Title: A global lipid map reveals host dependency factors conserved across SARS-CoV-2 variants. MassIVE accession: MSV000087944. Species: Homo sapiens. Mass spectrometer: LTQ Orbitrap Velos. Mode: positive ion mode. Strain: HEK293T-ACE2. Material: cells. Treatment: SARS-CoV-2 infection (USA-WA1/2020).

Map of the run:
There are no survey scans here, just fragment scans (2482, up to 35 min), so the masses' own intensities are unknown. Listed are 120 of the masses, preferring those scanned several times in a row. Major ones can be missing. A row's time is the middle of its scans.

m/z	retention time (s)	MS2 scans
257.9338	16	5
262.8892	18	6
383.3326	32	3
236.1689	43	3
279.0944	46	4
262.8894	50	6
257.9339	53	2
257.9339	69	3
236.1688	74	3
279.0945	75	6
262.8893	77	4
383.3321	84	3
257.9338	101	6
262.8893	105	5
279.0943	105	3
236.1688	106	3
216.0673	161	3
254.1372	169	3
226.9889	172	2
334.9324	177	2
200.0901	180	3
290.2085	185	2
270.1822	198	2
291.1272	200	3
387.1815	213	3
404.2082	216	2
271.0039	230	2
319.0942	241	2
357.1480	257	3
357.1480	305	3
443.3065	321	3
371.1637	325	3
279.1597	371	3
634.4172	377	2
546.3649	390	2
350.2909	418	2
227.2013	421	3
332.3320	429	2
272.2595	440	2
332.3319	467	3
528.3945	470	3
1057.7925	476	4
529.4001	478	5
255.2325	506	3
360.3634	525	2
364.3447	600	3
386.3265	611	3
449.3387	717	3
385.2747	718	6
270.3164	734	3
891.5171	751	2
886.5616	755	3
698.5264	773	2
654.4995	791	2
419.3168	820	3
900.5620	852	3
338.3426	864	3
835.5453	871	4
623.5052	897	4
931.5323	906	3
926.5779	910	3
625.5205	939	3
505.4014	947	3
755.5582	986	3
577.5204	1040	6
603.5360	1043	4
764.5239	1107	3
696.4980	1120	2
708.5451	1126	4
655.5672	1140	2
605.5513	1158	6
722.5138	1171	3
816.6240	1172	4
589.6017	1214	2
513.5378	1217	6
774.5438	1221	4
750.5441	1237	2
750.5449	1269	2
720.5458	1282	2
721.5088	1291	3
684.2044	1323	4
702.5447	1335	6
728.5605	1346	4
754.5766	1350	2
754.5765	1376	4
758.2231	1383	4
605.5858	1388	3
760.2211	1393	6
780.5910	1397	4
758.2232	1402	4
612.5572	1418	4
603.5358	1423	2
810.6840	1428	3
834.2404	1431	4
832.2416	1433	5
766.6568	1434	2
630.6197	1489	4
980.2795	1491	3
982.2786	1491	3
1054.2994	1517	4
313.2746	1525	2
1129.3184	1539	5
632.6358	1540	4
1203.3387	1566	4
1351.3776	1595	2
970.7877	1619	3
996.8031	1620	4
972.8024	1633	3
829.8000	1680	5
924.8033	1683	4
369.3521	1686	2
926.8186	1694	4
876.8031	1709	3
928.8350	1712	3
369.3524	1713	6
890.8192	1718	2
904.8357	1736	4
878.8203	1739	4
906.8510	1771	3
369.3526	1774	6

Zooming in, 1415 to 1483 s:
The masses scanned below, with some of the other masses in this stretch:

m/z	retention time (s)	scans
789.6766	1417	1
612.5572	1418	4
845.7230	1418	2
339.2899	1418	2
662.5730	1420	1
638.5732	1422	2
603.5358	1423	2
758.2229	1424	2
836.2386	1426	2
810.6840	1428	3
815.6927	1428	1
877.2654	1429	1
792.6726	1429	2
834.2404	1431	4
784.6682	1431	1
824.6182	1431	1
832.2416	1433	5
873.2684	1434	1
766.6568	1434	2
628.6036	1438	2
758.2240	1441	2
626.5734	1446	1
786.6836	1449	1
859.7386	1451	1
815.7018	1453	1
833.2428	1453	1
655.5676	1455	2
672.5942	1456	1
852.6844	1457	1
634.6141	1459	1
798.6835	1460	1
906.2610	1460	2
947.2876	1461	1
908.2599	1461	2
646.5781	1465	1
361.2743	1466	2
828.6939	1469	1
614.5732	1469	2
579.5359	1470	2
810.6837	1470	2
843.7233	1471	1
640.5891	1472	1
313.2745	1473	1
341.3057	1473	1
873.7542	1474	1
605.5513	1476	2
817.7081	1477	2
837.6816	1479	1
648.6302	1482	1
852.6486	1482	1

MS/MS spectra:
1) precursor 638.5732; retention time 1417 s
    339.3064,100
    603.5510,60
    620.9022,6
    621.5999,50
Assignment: Ion formula probably C39H76NO5+. Some main peaks are unassigned, so the spectrum may be mixed.

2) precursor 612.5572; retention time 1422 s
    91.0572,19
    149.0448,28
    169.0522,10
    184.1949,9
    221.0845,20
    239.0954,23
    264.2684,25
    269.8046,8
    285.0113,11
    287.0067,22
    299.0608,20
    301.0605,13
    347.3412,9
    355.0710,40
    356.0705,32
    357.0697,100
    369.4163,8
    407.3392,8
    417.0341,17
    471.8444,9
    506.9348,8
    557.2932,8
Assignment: The ion is C37H74NO5+.

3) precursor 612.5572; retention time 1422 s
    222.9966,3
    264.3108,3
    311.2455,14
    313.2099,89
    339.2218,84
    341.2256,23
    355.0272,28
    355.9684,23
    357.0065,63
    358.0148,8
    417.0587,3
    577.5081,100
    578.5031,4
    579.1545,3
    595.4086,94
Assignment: Ion formula probably C37H74NO5+. This scan alone may not settle the call. Some main peaks are unassigned, so the spectrum may be mixed.

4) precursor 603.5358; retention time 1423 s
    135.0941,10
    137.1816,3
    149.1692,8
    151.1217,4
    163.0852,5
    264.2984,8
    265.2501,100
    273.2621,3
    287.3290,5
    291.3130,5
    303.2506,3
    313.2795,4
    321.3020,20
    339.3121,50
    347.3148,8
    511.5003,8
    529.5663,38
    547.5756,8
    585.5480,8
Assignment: Ion formula probably C39H71O4+.

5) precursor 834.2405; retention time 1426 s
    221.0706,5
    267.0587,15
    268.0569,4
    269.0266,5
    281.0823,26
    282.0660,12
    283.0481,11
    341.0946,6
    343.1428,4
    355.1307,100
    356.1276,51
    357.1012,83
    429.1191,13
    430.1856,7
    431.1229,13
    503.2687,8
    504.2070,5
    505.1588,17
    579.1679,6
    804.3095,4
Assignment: Likely siloxane background ion. This scan alone may not settle the call. (p = 0.93)

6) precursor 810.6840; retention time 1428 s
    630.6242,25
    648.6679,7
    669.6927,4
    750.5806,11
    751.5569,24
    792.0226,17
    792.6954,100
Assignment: Ion formula probably C48H92NO8+. Some main peaks are unassigned, so the spectrum may be mixed.

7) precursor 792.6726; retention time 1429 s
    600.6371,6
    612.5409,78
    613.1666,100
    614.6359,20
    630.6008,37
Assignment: Ion formula probably C48H90NO7+. This scan alone may not settle the call. Some main peaks are unassigned, so the spectrum may be mixed.

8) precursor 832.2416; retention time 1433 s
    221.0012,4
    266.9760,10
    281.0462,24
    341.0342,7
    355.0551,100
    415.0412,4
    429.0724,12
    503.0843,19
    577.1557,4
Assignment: Likely siloxane background ion. This scan alone may not settle the call. (p = 0.93)

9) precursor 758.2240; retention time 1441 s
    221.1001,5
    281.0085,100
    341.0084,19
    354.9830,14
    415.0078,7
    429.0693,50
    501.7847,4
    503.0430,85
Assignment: Likely siloxane background ion. This scan alone may not settle the call. (p = 0.93)

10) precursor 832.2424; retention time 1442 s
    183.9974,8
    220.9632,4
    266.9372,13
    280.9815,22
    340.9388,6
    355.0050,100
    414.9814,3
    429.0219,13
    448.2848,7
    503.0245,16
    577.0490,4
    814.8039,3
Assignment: Likely siloxane background ion. This scan alone may not settle the call. (p = 0.93)

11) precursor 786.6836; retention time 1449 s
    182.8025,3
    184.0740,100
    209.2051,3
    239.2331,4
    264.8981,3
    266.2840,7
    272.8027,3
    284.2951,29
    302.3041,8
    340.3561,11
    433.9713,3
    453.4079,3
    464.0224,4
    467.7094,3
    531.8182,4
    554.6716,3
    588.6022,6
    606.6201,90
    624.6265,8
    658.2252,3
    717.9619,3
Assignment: C46H91NO8, seen as [M+H]+: HexCer 40:0;O2. Belongs to hexosylceramide.
Fragment ions:
284.2951: C18H38NO+
606.6201: C40H80NO2+ (loss of C6H12O6)

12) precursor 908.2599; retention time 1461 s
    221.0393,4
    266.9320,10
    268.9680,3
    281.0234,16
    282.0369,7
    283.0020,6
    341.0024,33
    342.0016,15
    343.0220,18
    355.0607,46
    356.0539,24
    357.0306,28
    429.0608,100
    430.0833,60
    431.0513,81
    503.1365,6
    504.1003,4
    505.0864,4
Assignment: Likely siloxane background ion. This scan alone may not settle the call. (p = 0.93)

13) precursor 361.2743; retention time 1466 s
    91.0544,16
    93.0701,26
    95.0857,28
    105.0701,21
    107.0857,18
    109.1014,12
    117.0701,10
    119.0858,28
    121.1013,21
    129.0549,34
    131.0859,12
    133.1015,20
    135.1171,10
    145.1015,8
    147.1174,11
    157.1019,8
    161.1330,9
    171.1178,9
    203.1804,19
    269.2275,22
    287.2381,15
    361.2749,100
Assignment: The ion is C23H37O3+. (p = 1.00).
Fragment ions:
91.0544: C7H7+
93.0701: C7H9+
95.0857: C7H11+
105.0701: C8H9+
107.0857: C8H11+
109.1014: C8H13+
117.0701: C9H9+
119.0858: C9H11+
121.1013: C9H13+
129.0549: C6H9O3+
131.0859: C10H11+
133.1015: C10H13+
135.1171: C10H15+
145.1015: C11H13+
147.1174: C11H15+
157.1019: C12H13+
161.1330: C12H17+
171.1178: C13H15+ (loss of C10H22O3)
203.1804: C15H23+ (loss of C8H14O3)
269.2275: C20H29+ (loss of C3H8O3)
287.2381: C20H31O+ (loss of C3H6O2)
361.2749: C23H37O3+ (precursor)

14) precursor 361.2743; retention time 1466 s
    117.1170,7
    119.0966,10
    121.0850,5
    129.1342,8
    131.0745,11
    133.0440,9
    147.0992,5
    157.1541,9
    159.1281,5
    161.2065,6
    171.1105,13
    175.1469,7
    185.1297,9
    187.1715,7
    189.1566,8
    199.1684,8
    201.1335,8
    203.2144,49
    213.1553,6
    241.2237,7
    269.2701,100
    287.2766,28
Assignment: Ion formula probably C23H37O3+. Some main peaks are unassigned, so the spectrum may be mixed.

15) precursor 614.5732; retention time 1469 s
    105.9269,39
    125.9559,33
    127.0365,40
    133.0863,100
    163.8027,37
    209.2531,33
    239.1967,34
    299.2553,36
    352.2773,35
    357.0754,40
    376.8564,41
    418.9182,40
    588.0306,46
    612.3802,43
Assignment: Ion formula probably C37H76NO5+.

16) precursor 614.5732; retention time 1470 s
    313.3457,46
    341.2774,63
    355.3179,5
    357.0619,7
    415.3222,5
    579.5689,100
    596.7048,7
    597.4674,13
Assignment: Ion formula probably C37H76NO5+. This scan alone may not settle the call. Some main peaks are unassigned, so the spectrum may be mixed.

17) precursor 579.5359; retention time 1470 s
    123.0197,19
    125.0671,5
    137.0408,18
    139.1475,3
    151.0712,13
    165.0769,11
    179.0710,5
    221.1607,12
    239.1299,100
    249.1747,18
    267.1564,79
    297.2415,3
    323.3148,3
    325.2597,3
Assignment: The ion is C37H71O4+. This scan alone may not settle the call. Some main peaks are unassigned, so the spectrum may be mixed.

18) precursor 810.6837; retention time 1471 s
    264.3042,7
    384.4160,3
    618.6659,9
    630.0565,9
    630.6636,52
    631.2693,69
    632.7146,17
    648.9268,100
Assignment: Ion formula probably C48H92NO8+. Some main peaks are unassigned, so the spectrum may be mixed.

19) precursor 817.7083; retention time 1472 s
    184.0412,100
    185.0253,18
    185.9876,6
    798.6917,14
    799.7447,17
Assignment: Ion formula probably C47H96N2O6P+. The selected precursor is its M+2 isotope peak. (p = 0.74)

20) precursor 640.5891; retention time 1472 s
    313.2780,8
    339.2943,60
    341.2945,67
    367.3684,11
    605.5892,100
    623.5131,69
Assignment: Ion formula probably C39H78NO5+. Some main peaks are unassigned, so the spectrum may be mixed.

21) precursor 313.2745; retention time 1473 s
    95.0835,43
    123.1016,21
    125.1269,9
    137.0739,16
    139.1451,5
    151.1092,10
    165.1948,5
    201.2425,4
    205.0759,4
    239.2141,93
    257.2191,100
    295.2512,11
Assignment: The ion is C19H37O3+. This scan alone may not settle the call. Some main peaks are unassigned, so the spectrum may be mixed.

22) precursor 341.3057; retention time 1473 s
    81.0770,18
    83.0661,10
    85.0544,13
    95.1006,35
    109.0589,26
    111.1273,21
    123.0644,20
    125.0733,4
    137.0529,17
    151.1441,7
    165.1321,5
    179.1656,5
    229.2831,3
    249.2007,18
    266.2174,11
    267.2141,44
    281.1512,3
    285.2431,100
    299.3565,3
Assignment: Ion formula probably C21H41O3+. Some main peaks are unassigned, so the spectrum may be mixed.

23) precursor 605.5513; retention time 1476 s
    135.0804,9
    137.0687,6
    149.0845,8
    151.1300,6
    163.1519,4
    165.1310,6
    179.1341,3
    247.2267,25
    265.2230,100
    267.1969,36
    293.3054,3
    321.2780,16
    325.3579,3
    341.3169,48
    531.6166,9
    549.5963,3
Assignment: The ion is C39H73O4+. This scan alone may not settle the call. Some main peaks are unassigned, so the spectrum may be mixed.

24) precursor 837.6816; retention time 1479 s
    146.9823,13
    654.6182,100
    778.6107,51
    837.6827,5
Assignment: Likely the lipid SM 42:1;O2 (C47H95N2O6P, [M+Na]+). (p = 0.83).
Fragment ions:
146.9823: C2H5NaO4P+
778.6107: C44H86NNaO6P+ (loss of C3H9N)
837.6827: C47H95N2NaO6P+ (precursor)

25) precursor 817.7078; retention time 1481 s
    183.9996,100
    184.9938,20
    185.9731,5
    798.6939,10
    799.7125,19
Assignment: Ion formula probably C47H96N2O6P+. The selected precursor is its M+2 isotope peak.

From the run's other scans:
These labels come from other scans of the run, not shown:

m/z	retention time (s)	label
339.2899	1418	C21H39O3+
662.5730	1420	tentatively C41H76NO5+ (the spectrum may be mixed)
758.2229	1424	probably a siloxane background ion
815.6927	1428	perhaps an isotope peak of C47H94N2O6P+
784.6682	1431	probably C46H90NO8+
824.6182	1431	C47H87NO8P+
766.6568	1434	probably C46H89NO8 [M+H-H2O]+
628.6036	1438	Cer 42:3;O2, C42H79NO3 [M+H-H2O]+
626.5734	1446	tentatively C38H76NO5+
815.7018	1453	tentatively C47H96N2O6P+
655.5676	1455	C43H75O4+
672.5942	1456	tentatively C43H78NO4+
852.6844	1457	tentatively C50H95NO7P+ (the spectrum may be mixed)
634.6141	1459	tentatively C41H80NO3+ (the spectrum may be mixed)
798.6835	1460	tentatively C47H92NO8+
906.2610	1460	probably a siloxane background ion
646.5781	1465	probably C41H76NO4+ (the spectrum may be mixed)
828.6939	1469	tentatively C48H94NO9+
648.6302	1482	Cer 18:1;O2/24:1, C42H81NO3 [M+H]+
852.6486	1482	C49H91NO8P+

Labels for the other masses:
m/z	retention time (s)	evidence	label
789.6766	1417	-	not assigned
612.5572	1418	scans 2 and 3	probably C37H74NO5+
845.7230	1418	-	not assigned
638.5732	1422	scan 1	tentatively C39H76NO5+ (the spectrum may be mixed)
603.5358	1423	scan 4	tentatively C39H71O4+
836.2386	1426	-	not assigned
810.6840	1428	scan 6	tentatively C48H92NO8+ (the spectrum may be mixed)
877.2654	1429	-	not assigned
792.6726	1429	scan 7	tentatively C48H90NO7+ (the spectrum may be mixed)
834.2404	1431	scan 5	probably a siloxane background ion
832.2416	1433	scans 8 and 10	probably a siloxane background ion
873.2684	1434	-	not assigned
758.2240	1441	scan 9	probably a siloxane background ion
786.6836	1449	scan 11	putatively HexCer 40:0;O2, C46H91NO8 [M+H]+
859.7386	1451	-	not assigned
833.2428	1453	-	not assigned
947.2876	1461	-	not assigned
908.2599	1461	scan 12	probably a siloxane background ion
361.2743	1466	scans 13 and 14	C23H37O3+
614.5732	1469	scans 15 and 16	tentatively C37H76NO5+
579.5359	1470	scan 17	probably C37H71O4+ (the spectrum may be mixed)
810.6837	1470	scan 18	tentatively C48H92NO8+ (the spectrum may be mixed)
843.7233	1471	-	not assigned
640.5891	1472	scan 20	tentatively C39H78NO5+ (the spectrum may be mixed)
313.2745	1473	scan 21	probably C19H37O3+ (the spectrum may be mixed)
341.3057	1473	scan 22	tentatively C21H41O3+ (the spectrum may be mixed)
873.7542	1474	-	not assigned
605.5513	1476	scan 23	probably C39H73O4+ (the spectrum may be mixed)
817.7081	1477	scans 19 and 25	perhaps an isotope peak of C47H96N2O6P+
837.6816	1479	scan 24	likely SM 42:1;O2, C47H95N2O6P [M+Na]+